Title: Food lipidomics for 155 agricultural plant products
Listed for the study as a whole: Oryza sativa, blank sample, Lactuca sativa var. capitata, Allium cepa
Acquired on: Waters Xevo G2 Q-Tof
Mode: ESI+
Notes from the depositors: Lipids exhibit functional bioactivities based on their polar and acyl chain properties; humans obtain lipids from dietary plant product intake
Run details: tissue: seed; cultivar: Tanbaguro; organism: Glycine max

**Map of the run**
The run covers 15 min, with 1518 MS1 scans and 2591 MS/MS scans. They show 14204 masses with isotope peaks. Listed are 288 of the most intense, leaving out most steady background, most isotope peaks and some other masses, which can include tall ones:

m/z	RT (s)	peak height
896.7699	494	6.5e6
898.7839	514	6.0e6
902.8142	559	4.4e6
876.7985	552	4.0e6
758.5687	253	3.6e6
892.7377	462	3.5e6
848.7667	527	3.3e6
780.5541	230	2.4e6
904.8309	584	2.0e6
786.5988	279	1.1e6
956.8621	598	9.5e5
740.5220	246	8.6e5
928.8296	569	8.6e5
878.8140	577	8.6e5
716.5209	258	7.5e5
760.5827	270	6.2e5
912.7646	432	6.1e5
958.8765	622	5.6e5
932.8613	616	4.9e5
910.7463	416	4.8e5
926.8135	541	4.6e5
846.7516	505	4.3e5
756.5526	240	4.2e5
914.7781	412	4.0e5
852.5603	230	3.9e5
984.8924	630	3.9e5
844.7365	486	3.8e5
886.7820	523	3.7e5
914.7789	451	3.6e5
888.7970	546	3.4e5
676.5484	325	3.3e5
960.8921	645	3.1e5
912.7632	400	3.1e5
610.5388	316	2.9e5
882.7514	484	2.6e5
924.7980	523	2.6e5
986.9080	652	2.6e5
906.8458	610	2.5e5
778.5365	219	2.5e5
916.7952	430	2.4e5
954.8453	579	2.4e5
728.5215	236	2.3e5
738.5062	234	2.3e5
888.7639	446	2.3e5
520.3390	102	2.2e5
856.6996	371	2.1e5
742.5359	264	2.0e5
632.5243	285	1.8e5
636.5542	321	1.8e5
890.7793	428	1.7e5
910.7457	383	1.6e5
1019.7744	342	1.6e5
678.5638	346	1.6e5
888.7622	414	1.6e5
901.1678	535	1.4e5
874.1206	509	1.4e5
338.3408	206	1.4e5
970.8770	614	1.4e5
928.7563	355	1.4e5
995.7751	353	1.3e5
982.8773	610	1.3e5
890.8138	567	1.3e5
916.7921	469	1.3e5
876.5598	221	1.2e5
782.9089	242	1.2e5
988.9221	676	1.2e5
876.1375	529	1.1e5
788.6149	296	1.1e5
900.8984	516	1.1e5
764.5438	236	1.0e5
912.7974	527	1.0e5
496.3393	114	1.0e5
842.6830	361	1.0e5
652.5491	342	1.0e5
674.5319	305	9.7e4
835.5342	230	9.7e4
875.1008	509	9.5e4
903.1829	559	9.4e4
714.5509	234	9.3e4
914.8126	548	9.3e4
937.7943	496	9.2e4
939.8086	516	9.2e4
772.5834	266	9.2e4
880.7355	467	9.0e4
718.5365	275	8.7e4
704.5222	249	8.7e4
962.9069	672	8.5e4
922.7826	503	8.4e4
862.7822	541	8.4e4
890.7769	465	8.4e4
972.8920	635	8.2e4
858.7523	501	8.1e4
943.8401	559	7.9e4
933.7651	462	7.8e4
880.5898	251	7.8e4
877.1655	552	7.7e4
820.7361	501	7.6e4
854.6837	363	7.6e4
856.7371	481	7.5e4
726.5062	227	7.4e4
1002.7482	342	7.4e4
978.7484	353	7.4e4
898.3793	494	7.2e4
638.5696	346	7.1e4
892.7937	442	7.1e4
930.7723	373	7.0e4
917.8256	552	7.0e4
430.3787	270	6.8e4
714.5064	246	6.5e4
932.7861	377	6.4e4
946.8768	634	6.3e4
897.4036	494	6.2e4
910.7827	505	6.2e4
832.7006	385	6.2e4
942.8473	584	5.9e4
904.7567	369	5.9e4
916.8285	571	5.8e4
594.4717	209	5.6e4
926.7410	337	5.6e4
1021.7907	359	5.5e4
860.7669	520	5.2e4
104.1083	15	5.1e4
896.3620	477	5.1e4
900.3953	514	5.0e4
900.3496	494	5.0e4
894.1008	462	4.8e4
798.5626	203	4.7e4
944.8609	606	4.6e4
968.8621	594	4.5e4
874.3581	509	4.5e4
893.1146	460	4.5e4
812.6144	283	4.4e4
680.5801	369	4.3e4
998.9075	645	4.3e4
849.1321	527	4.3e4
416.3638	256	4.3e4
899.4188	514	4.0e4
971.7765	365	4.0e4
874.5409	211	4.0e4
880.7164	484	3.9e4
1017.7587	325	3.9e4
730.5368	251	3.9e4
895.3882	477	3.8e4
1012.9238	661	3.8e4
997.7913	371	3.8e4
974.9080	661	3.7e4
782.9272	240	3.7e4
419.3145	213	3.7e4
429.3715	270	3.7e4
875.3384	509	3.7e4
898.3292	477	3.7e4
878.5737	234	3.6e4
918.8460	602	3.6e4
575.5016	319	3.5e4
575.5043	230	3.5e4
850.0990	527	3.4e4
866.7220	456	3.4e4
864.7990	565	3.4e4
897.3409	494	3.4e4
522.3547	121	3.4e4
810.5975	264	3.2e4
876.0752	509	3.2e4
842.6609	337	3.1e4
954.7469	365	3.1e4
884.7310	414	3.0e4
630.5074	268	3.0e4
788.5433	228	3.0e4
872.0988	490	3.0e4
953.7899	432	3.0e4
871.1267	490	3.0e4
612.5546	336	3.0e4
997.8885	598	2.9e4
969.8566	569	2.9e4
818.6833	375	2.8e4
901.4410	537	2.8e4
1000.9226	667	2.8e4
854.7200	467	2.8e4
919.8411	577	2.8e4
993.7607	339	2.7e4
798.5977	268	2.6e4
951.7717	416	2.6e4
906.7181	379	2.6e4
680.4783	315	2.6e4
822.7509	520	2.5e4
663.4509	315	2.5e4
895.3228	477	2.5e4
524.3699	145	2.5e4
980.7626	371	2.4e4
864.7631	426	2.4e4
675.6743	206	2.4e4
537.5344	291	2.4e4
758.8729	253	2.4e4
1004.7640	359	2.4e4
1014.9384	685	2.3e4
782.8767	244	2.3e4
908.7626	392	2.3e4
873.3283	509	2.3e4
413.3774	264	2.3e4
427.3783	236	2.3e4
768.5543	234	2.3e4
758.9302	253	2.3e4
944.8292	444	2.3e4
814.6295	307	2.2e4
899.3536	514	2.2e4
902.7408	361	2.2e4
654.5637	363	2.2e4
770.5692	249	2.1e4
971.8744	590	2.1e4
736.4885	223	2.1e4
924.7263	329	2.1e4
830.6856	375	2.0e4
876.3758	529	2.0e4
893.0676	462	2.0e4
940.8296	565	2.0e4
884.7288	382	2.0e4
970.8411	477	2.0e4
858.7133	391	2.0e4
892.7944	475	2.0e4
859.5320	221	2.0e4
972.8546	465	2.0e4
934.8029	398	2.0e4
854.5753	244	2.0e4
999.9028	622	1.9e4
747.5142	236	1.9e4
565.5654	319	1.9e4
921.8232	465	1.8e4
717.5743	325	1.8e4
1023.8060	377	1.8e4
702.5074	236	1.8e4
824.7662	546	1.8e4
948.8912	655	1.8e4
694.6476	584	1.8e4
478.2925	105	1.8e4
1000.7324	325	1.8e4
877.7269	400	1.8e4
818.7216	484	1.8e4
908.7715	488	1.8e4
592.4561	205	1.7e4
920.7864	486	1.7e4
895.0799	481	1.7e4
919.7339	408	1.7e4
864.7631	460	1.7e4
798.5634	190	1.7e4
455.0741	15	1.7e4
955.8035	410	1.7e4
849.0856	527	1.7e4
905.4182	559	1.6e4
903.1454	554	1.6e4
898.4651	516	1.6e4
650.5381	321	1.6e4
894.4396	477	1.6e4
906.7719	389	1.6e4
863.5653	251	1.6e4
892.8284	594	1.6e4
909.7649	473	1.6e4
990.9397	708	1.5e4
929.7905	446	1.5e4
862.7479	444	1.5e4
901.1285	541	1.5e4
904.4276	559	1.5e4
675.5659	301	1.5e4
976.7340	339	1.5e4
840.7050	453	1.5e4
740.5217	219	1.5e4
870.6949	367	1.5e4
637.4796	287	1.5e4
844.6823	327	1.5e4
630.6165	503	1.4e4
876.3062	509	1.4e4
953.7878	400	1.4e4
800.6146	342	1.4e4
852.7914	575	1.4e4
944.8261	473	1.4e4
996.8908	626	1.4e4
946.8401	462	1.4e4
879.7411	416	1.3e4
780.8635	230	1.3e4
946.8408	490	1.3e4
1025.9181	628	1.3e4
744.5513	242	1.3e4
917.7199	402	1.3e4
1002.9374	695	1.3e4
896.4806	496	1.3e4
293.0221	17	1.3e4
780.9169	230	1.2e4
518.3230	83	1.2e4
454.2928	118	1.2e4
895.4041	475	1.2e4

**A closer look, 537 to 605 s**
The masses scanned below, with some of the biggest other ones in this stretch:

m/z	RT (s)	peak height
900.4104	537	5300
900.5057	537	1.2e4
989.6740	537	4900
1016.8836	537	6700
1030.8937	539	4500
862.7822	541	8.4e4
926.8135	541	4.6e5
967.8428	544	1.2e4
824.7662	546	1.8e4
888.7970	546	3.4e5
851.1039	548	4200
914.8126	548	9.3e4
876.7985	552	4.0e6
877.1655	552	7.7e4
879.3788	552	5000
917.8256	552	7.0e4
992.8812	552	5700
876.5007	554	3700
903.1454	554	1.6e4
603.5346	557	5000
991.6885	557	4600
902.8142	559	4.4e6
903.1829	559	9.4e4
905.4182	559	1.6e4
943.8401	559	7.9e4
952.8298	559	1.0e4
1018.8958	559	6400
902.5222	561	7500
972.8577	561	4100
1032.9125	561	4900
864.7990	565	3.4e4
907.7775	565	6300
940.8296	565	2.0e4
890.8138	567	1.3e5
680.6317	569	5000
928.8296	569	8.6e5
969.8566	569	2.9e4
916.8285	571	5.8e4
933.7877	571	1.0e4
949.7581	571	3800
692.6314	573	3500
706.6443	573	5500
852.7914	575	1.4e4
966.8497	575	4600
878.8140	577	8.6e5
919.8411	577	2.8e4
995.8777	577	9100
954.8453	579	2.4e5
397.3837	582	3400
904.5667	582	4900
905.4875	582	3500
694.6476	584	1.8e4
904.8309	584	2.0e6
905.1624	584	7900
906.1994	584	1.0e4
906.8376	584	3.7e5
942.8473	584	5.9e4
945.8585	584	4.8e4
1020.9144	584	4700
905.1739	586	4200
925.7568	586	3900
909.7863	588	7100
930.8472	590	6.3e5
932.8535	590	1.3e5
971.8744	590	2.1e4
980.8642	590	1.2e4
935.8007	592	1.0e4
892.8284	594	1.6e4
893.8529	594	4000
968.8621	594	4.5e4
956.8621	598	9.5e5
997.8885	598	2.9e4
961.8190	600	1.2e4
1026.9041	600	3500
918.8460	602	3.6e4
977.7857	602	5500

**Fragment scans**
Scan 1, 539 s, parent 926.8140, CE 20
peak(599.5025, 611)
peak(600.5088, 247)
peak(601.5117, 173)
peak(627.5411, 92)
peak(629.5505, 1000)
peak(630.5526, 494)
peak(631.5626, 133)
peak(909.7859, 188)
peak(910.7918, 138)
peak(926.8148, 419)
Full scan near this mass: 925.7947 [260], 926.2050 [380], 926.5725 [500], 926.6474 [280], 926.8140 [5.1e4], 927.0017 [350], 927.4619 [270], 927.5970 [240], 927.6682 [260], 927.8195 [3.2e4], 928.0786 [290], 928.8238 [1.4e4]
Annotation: Likely formula C59H104O6 ([M+NH4]+, ion C59H108NO6+). Class: Glycerolipids.

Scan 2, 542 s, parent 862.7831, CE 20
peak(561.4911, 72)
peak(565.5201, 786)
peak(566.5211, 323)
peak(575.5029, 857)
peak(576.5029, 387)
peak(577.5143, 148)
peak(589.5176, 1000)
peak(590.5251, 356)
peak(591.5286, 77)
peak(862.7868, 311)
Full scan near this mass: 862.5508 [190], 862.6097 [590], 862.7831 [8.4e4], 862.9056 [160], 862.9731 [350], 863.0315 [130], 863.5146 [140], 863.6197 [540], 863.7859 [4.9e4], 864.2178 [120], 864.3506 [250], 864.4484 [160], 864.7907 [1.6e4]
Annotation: Assigned product ions: 589.5176 C38H69O4+, 575.5029 C37H67O4+. Level 3: TG 51:2 | C54H100O6 | [M+NH4]+.

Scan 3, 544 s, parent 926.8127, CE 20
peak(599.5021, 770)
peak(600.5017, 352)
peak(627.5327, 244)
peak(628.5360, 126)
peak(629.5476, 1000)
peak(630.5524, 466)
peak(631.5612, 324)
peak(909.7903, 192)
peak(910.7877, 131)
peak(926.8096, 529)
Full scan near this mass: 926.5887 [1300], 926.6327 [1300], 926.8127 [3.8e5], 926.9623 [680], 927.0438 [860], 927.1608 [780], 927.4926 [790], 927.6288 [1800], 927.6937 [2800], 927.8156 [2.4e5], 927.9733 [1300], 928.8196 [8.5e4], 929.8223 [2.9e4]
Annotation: Level 4: C59H108NO6+.

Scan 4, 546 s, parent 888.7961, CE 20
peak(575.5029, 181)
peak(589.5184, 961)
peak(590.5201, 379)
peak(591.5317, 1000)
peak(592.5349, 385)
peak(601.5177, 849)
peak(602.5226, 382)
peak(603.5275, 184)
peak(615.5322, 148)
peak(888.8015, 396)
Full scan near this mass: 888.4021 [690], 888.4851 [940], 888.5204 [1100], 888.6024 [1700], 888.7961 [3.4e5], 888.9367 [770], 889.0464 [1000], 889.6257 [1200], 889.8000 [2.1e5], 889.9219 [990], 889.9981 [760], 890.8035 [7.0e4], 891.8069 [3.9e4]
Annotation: triacylglycerol; TG 53:3; C56H102O6; [M+NH4]+.

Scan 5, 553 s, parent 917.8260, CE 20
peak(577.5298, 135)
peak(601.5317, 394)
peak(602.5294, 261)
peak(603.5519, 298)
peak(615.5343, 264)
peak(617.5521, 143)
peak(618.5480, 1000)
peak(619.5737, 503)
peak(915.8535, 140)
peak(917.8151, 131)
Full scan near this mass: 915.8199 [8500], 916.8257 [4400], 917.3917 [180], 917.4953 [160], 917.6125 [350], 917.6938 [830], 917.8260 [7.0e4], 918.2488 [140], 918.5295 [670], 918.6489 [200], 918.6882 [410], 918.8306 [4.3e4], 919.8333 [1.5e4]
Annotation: The ion is C57H109N2O6+. This ion alone may not settle the call.

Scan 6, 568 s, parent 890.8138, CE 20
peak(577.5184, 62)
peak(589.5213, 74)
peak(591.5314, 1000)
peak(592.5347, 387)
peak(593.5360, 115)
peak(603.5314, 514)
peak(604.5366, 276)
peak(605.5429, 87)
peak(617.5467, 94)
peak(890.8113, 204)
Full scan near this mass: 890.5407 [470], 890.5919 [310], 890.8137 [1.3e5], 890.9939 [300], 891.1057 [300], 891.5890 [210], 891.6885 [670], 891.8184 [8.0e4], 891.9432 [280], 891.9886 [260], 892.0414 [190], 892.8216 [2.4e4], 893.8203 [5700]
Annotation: Peaks explained: 617.5467 C40H73O4+, 603.5314 C39H71O4+, 591.5314 C38H71O4+, 589.5213 C38H69O4+. [M+NH4]+ of TG 53:2, C56H104O6 (rule-based lipid annotation).

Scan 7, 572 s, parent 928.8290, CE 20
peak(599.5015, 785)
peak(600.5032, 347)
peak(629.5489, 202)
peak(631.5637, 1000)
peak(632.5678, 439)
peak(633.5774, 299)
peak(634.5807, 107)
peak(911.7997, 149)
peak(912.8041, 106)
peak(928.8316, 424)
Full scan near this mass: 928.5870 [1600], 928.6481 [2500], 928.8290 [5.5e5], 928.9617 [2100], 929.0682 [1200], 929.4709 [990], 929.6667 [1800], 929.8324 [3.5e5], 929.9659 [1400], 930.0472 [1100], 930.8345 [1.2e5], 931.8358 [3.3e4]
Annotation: triacylglycerol; TG 56:4; C59H106O6; [M+NH4]+.

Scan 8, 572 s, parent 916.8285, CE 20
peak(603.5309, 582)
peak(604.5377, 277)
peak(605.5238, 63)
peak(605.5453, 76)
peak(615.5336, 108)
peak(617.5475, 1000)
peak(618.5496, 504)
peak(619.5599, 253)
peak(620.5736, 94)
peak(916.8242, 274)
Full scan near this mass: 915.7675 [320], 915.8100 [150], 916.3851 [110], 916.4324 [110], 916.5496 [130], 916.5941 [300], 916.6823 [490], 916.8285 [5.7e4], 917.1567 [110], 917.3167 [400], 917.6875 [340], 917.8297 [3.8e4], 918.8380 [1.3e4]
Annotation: The ion is C58H110NO6+.

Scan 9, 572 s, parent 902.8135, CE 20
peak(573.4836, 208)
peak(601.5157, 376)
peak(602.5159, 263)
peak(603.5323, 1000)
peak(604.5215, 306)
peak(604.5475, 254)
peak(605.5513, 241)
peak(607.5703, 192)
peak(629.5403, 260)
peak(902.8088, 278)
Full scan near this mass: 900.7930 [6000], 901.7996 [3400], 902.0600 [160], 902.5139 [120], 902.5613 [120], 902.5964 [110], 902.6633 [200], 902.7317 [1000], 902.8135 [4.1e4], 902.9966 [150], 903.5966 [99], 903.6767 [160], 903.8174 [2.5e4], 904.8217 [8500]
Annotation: The ion is C57H108NO6+. Class: Glycerolipids.

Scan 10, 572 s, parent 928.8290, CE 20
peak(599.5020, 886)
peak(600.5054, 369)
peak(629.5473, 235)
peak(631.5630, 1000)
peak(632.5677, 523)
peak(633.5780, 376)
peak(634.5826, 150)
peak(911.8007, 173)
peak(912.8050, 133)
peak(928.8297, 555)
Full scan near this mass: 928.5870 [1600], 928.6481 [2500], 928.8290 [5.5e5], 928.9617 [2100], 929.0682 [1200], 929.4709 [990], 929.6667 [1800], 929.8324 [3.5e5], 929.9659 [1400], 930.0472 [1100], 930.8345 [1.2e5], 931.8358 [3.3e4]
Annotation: Lipid: TG 56:4 (C59H106O6, [M+NH4]+).

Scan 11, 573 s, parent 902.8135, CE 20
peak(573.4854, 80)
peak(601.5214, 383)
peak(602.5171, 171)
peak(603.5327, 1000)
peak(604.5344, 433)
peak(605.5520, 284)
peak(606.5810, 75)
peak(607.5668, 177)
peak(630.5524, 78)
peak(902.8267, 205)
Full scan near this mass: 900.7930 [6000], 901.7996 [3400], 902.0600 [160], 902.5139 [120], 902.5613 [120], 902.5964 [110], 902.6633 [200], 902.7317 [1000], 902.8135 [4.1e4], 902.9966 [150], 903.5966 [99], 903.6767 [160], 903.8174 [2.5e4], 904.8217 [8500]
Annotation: Lipid: TG 54:3 (C57H104O6, [M+NH4]+).

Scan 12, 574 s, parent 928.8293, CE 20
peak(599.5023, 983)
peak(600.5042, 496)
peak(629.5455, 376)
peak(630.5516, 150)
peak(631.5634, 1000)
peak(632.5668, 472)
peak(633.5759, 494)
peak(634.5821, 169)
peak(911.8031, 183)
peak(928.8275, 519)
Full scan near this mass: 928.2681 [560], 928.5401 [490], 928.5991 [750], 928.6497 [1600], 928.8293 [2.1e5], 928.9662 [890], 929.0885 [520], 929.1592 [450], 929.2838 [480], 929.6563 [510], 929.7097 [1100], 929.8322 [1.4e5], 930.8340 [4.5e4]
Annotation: Lipid: TG 56:4 (C59H106O6, [M+NH4]+).

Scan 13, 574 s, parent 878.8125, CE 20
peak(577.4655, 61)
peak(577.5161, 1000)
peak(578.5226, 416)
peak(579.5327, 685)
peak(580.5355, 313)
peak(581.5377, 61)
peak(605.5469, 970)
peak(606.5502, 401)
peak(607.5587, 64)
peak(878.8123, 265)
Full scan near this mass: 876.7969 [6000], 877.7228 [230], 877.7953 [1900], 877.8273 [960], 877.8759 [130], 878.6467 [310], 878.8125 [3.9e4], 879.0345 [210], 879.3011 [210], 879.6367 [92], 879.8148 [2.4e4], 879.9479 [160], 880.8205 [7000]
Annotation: Fragments: 605.5469 C39H73O4+, 579.5327 C37H71O4+, 577.5161 C37H69O4+. Level 3: TG 52:1 | C55H104O6 | [M+NH4]+. Only the total of carbons and double bonds is known.

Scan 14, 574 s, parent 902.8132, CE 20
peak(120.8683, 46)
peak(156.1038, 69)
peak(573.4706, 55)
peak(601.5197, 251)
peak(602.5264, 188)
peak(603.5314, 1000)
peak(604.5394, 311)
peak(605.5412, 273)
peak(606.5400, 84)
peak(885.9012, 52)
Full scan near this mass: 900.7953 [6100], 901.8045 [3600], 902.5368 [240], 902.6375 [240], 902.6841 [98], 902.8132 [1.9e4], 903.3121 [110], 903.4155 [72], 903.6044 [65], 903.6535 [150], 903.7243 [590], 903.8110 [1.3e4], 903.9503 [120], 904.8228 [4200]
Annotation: Peaks explained: 603.5314 C39H71O4+, 601.5197 C39H69O4+. The ion is C57H108NO6+.

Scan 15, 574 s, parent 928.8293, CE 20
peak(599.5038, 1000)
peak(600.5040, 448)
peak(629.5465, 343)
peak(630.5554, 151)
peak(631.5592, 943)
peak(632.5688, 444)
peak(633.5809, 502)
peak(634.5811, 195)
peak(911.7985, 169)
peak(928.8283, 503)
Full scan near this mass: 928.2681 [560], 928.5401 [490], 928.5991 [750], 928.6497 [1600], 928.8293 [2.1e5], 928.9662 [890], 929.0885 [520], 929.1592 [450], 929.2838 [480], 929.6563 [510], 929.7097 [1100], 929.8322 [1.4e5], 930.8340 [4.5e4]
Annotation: [M+NH4]+ of TG 56:4, C59H106O6 (rule-based lipid annotation).

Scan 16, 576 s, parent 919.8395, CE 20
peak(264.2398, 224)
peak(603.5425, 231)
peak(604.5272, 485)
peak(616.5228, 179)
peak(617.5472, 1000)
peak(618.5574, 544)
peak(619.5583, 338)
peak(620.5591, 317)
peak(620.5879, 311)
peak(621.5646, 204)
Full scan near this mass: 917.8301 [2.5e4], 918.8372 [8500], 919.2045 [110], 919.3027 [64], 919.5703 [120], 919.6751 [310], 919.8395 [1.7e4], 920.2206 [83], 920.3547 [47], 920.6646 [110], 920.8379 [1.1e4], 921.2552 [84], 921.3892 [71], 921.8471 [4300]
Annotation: The ion is C57H111N2O6+. This ion alone may not settle the call.

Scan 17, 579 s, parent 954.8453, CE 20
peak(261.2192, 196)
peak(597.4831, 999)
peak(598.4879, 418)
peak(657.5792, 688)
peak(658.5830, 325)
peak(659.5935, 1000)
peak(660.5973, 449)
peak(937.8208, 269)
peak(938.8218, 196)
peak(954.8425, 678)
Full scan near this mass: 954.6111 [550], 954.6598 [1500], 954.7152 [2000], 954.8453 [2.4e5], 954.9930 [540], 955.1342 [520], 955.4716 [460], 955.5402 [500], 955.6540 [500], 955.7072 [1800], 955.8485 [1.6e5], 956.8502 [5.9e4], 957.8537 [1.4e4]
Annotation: [M+NH4]+ of TG 58:5, C61H108O6 (rule-based lipid annotation).

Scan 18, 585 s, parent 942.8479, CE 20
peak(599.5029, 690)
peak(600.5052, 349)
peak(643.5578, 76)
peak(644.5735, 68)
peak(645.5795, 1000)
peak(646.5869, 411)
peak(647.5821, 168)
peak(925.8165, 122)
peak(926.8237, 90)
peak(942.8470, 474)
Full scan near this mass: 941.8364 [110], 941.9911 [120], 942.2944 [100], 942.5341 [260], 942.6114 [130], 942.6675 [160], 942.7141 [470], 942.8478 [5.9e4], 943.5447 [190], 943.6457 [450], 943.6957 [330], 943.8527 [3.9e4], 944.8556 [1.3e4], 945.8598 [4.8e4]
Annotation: Assigned product ions: 925.8165 C60H109O6+, 645.5795 C42H77O4+, 599.5029 C39H67O4+. [M+NH4]+ of TG 57:4, C60H108O6 (rule-based lipid annotation). Sum composition; the individual chains are not resolved.

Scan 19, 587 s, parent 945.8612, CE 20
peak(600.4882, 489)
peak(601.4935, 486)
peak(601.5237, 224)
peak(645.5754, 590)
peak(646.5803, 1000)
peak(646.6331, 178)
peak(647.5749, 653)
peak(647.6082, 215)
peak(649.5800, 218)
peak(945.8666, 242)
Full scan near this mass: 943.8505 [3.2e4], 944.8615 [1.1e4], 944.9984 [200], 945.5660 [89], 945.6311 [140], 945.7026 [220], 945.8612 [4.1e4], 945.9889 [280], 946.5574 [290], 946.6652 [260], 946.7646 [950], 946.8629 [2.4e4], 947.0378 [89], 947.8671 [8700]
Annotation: The ion is C59H113N2O6+. This ion alone may not settle the call.

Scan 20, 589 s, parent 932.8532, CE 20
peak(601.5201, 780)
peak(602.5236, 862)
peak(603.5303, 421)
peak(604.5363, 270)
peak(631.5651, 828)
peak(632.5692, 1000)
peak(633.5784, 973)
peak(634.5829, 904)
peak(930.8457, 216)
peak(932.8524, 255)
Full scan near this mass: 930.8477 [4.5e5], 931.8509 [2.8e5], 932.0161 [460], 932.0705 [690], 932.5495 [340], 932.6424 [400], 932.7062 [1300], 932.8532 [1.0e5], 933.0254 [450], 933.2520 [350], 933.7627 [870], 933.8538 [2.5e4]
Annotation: Tentative composition C59H112NO6+. The selected precursor is its M+2 isotope peak.

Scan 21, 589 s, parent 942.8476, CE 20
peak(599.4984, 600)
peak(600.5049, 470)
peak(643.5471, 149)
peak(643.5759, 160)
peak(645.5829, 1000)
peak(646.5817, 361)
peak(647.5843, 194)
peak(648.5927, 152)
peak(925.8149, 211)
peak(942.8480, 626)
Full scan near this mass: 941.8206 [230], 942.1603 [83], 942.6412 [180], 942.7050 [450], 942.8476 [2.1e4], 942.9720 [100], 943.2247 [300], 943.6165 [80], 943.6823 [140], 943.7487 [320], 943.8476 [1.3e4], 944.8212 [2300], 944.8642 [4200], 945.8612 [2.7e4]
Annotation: The ion is C60H112NO6+. This scan alone may not settle the call.

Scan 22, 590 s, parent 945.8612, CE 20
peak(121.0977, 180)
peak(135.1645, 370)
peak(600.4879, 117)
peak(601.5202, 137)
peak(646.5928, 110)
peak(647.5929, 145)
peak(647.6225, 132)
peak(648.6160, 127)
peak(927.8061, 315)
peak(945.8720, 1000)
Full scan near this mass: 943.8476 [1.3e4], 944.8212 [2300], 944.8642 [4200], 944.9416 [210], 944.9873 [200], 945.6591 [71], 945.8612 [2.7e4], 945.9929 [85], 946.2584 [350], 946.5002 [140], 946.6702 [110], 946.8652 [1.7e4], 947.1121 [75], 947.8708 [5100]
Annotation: The ion is C59H113N2O6+. This ion alone may not settle the call.

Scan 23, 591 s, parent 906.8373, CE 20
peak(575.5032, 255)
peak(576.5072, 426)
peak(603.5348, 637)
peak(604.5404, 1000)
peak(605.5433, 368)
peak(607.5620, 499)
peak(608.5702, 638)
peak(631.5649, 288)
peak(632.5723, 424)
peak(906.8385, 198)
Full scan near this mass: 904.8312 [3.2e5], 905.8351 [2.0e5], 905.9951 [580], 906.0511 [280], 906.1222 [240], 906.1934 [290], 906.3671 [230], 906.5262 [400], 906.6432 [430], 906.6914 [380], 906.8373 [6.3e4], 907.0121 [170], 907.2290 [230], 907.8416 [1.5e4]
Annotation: Tentative composition C57H110NO6+.

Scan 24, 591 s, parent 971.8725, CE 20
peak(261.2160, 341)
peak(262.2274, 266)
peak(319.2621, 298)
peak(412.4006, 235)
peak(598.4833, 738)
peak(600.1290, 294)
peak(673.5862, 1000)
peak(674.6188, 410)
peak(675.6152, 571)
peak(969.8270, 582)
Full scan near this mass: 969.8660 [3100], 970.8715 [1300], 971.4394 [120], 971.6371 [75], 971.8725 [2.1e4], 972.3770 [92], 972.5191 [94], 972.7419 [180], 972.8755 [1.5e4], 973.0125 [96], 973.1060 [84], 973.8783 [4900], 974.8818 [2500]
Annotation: Tentative composition C61H115N2O6+. This ion alone may not settle the call.

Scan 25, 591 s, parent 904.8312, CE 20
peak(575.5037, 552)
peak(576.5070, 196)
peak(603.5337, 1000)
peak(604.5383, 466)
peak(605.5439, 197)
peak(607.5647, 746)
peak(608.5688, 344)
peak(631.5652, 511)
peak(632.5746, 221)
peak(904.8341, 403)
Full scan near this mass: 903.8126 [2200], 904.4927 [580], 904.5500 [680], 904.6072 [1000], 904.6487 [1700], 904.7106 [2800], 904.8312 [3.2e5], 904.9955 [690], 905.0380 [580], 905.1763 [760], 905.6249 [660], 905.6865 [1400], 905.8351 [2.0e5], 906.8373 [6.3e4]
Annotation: Level 3: TG 54:2 | C57H106O6 | [M+NH4]+.

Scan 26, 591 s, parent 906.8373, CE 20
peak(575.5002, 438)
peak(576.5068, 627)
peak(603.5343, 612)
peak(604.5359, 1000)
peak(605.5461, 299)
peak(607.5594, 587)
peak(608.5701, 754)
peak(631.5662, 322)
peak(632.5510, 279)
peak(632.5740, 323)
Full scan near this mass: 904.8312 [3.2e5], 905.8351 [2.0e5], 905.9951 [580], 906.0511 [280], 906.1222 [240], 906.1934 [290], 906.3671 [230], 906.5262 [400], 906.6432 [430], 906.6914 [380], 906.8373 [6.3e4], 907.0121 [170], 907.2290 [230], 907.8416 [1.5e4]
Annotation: The ion is C57H110NO6+. The selected precursor is its M+2 isotope peak.

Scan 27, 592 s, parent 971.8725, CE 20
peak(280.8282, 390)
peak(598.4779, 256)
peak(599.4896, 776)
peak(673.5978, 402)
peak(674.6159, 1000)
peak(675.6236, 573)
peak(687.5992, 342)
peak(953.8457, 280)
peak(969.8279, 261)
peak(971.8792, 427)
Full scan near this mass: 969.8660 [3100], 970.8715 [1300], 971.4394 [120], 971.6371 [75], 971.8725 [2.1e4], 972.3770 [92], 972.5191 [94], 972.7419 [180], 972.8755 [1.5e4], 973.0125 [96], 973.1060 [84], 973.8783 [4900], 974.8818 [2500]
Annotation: Tentative composition C61H115N2O6+. This ion alone may not settle the call.

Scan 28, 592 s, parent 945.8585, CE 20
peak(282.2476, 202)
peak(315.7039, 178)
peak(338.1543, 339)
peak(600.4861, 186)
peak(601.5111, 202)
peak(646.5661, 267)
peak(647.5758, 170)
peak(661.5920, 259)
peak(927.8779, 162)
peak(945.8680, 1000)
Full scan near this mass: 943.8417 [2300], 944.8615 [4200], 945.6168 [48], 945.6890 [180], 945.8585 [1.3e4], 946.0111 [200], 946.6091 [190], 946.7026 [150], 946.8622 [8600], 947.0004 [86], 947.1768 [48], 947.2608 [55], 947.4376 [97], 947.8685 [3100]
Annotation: The ion is C59H113N2O6+. This ion alone may not settle the call.

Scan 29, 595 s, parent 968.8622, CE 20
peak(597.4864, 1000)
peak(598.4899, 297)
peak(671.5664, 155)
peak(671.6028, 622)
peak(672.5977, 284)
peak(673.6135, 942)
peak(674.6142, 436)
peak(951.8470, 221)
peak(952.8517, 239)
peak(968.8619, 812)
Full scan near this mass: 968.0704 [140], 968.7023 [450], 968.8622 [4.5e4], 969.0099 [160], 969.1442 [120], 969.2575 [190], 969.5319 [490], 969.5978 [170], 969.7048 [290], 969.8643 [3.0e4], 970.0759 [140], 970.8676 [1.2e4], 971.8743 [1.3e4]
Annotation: The ion is C62H114NO6+.

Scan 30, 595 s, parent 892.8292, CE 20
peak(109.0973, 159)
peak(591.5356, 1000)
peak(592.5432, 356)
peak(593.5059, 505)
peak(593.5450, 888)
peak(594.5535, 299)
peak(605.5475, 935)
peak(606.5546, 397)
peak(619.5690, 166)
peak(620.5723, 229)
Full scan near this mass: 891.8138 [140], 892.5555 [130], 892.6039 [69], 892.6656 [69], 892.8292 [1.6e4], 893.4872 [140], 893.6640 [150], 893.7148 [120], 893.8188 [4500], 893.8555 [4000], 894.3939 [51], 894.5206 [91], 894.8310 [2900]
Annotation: Fragments: 619.5690 C40H75O4+, 605.5475 C39H73O4+, 591.5356 C38H71O4+. triacylglycerol; TG 53:1; C56H106O6; [M+NH4]+.

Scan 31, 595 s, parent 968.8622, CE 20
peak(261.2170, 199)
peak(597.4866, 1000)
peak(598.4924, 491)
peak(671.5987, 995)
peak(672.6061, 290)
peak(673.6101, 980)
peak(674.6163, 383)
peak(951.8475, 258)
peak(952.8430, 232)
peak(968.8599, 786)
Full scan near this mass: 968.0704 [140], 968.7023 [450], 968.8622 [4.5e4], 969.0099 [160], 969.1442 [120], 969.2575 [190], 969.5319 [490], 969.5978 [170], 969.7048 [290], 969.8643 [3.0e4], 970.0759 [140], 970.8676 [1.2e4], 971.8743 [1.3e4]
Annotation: Fragments: 673.6101 C44H81O4+, 671.5987 C44H79O4+, 597.4866 C39H65O4+. [M+NH4]+ of TG 59:5, C62H110O6 (rule-based lipid annotation).

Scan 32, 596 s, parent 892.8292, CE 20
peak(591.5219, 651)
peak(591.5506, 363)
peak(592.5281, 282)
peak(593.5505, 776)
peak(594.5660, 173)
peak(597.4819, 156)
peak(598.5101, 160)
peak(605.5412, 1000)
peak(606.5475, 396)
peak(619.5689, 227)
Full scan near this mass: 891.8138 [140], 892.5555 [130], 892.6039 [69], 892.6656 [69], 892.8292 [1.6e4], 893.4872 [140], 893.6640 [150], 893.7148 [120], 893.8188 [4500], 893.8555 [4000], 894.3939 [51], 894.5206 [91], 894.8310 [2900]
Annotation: The ion is C56H110NO6+.

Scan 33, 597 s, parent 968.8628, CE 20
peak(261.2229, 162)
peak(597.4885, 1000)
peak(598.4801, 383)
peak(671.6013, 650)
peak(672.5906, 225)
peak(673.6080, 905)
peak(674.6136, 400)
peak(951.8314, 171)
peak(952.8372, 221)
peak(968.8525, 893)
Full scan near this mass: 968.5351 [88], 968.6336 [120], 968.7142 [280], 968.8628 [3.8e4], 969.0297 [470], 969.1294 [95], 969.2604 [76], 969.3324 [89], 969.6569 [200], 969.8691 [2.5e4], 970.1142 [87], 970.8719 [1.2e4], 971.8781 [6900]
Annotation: The ion is C62H114NO6+.

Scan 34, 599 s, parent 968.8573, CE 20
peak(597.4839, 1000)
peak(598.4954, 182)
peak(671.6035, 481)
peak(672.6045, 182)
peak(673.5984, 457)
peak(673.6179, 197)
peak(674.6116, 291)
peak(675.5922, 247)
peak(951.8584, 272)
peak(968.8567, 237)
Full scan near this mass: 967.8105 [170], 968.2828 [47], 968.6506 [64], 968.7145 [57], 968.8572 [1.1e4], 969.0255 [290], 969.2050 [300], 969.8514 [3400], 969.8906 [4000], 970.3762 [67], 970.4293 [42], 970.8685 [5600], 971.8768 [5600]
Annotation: The ion is C62H114NO6+.

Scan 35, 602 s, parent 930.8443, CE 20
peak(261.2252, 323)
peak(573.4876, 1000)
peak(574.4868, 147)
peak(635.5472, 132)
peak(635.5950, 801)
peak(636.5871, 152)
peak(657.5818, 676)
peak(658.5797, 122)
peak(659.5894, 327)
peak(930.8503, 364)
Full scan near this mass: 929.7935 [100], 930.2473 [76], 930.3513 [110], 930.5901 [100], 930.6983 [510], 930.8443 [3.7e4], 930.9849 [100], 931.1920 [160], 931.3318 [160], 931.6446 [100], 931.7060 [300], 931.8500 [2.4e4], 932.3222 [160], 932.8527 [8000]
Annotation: Level 3: TG 56:3 | C59H108O6 | [M+NH4]+.

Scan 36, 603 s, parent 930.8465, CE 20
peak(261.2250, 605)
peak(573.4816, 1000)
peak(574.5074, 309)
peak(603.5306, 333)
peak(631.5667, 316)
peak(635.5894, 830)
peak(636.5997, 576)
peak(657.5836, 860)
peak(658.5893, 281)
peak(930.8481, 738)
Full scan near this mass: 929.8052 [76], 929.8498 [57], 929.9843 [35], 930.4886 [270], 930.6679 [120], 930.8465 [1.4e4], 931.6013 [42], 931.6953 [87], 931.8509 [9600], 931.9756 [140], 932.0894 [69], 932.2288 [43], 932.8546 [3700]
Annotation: The ion is C59H112NO6+. This scan alone may not settle the call.

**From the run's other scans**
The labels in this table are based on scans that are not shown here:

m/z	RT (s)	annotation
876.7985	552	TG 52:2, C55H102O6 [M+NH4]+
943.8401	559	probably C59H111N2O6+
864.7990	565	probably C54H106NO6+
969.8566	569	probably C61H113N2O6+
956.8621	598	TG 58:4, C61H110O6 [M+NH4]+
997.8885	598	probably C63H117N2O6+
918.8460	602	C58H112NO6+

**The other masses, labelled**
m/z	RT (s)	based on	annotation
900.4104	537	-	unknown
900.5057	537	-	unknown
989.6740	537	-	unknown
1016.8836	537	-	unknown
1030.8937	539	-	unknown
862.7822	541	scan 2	TG 51:2, C54H100O6 [M+NH4]+
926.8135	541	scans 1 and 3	probably C59H104O6 [M+NH4]+
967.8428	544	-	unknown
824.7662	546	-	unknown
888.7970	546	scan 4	TG 53:3, C56H102O6 [M+NH4]+
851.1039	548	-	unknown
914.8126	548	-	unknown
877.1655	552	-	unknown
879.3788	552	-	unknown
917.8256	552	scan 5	probably C57H109N2O6+
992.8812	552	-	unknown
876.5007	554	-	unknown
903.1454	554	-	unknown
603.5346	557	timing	probably an in-source fragment of the molecule that gives 902.8142 (TG 54:3)
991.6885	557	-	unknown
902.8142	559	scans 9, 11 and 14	TG 54:3, C57H104O6 [M+NH4]+
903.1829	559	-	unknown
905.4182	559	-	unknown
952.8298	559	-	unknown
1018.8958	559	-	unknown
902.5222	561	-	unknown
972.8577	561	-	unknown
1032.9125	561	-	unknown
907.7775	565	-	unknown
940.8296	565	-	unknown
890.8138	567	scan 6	TG 53:2, C56H104O6 [M+NH4]+
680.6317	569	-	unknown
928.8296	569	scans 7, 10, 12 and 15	TG 56:4, C59H106O6 [M+NH4]+
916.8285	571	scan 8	C58H110NO6+
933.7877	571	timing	probably [M+Na]+ of the molecule that gives 928.8296 (TG 56:4)
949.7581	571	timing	probably [M+K]+ of the molecule that gives 928.8296 (TG 56:4)
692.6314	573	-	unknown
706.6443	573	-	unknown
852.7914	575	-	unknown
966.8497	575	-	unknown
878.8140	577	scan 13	TG 52:1, C55H104O6 [M+NH4]+
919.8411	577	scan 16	probably C57H111N2O6+
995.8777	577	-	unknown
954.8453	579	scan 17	TG 58:5, C61H108O6 [M+NH4]+
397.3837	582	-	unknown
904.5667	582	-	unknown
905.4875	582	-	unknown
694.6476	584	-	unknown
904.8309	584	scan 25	TG 54:2, C57H106O6 [M+NH4]+
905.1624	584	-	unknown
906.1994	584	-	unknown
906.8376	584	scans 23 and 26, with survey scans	probably an isotope peak of 904.8309
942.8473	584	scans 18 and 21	TG 57:4, C60H108O6 [M+NH4]+
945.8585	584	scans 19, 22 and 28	probably C59H113N2O6+
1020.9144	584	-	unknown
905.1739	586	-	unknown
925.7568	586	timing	probably [M+K]+ of the molecule that gives 904.8309 (TG 54:2)
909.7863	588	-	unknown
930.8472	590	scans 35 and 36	TG 56:3, C59H108O6 [M+NH4]+
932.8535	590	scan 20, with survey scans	probably an isotope peak of 930.8472
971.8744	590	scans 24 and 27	tentatively C61H115N2O6+
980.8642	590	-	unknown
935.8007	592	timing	probably [M+Na]+ of the molecule that gives 930.8472 (TG 56:3)
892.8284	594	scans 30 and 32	TG 53:1, C56H106O6 [M+NH4]+
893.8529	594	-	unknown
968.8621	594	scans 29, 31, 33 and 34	TG 59:5, C62H110O6 [M+NH4]+
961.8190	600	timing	probably [M+Na]+ of the molecule that gives 956.8621 (TG 58:4)
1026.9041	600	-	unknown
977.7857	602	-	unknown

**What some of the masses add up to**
- At 559 s, 2 masses probably come from one molecule, TG 54:3 (C57H104O6): 902.8142 [M+NH4]+ and 603.5346 fragment.
- At 569 s, 3 masses probably come from one molecule, TG 56:4 (C59H106O6): 928.8296 [M+NH4]+, 933.7877 [M+Na]+ and 949.7581 [M+K]+.
- At 584 s, 2 masses probably come from one molecule, TG 54:2 (C57H106O6): 904.8309 [M+NH4]+ and 925.7568 [M+K]+.
- At 590 s, 2 masses probably come from one molecule, TG 56:3 (C59H108O6): 930.8472 [M+NH4]+ and 935.8007 [M+Na]+.
- At 598 s, 2 masses probably come from one molecule, TG 58:4 (C61H110O6): 956.8621 [M+NH4]+ and 961.8190 [M+Na]+.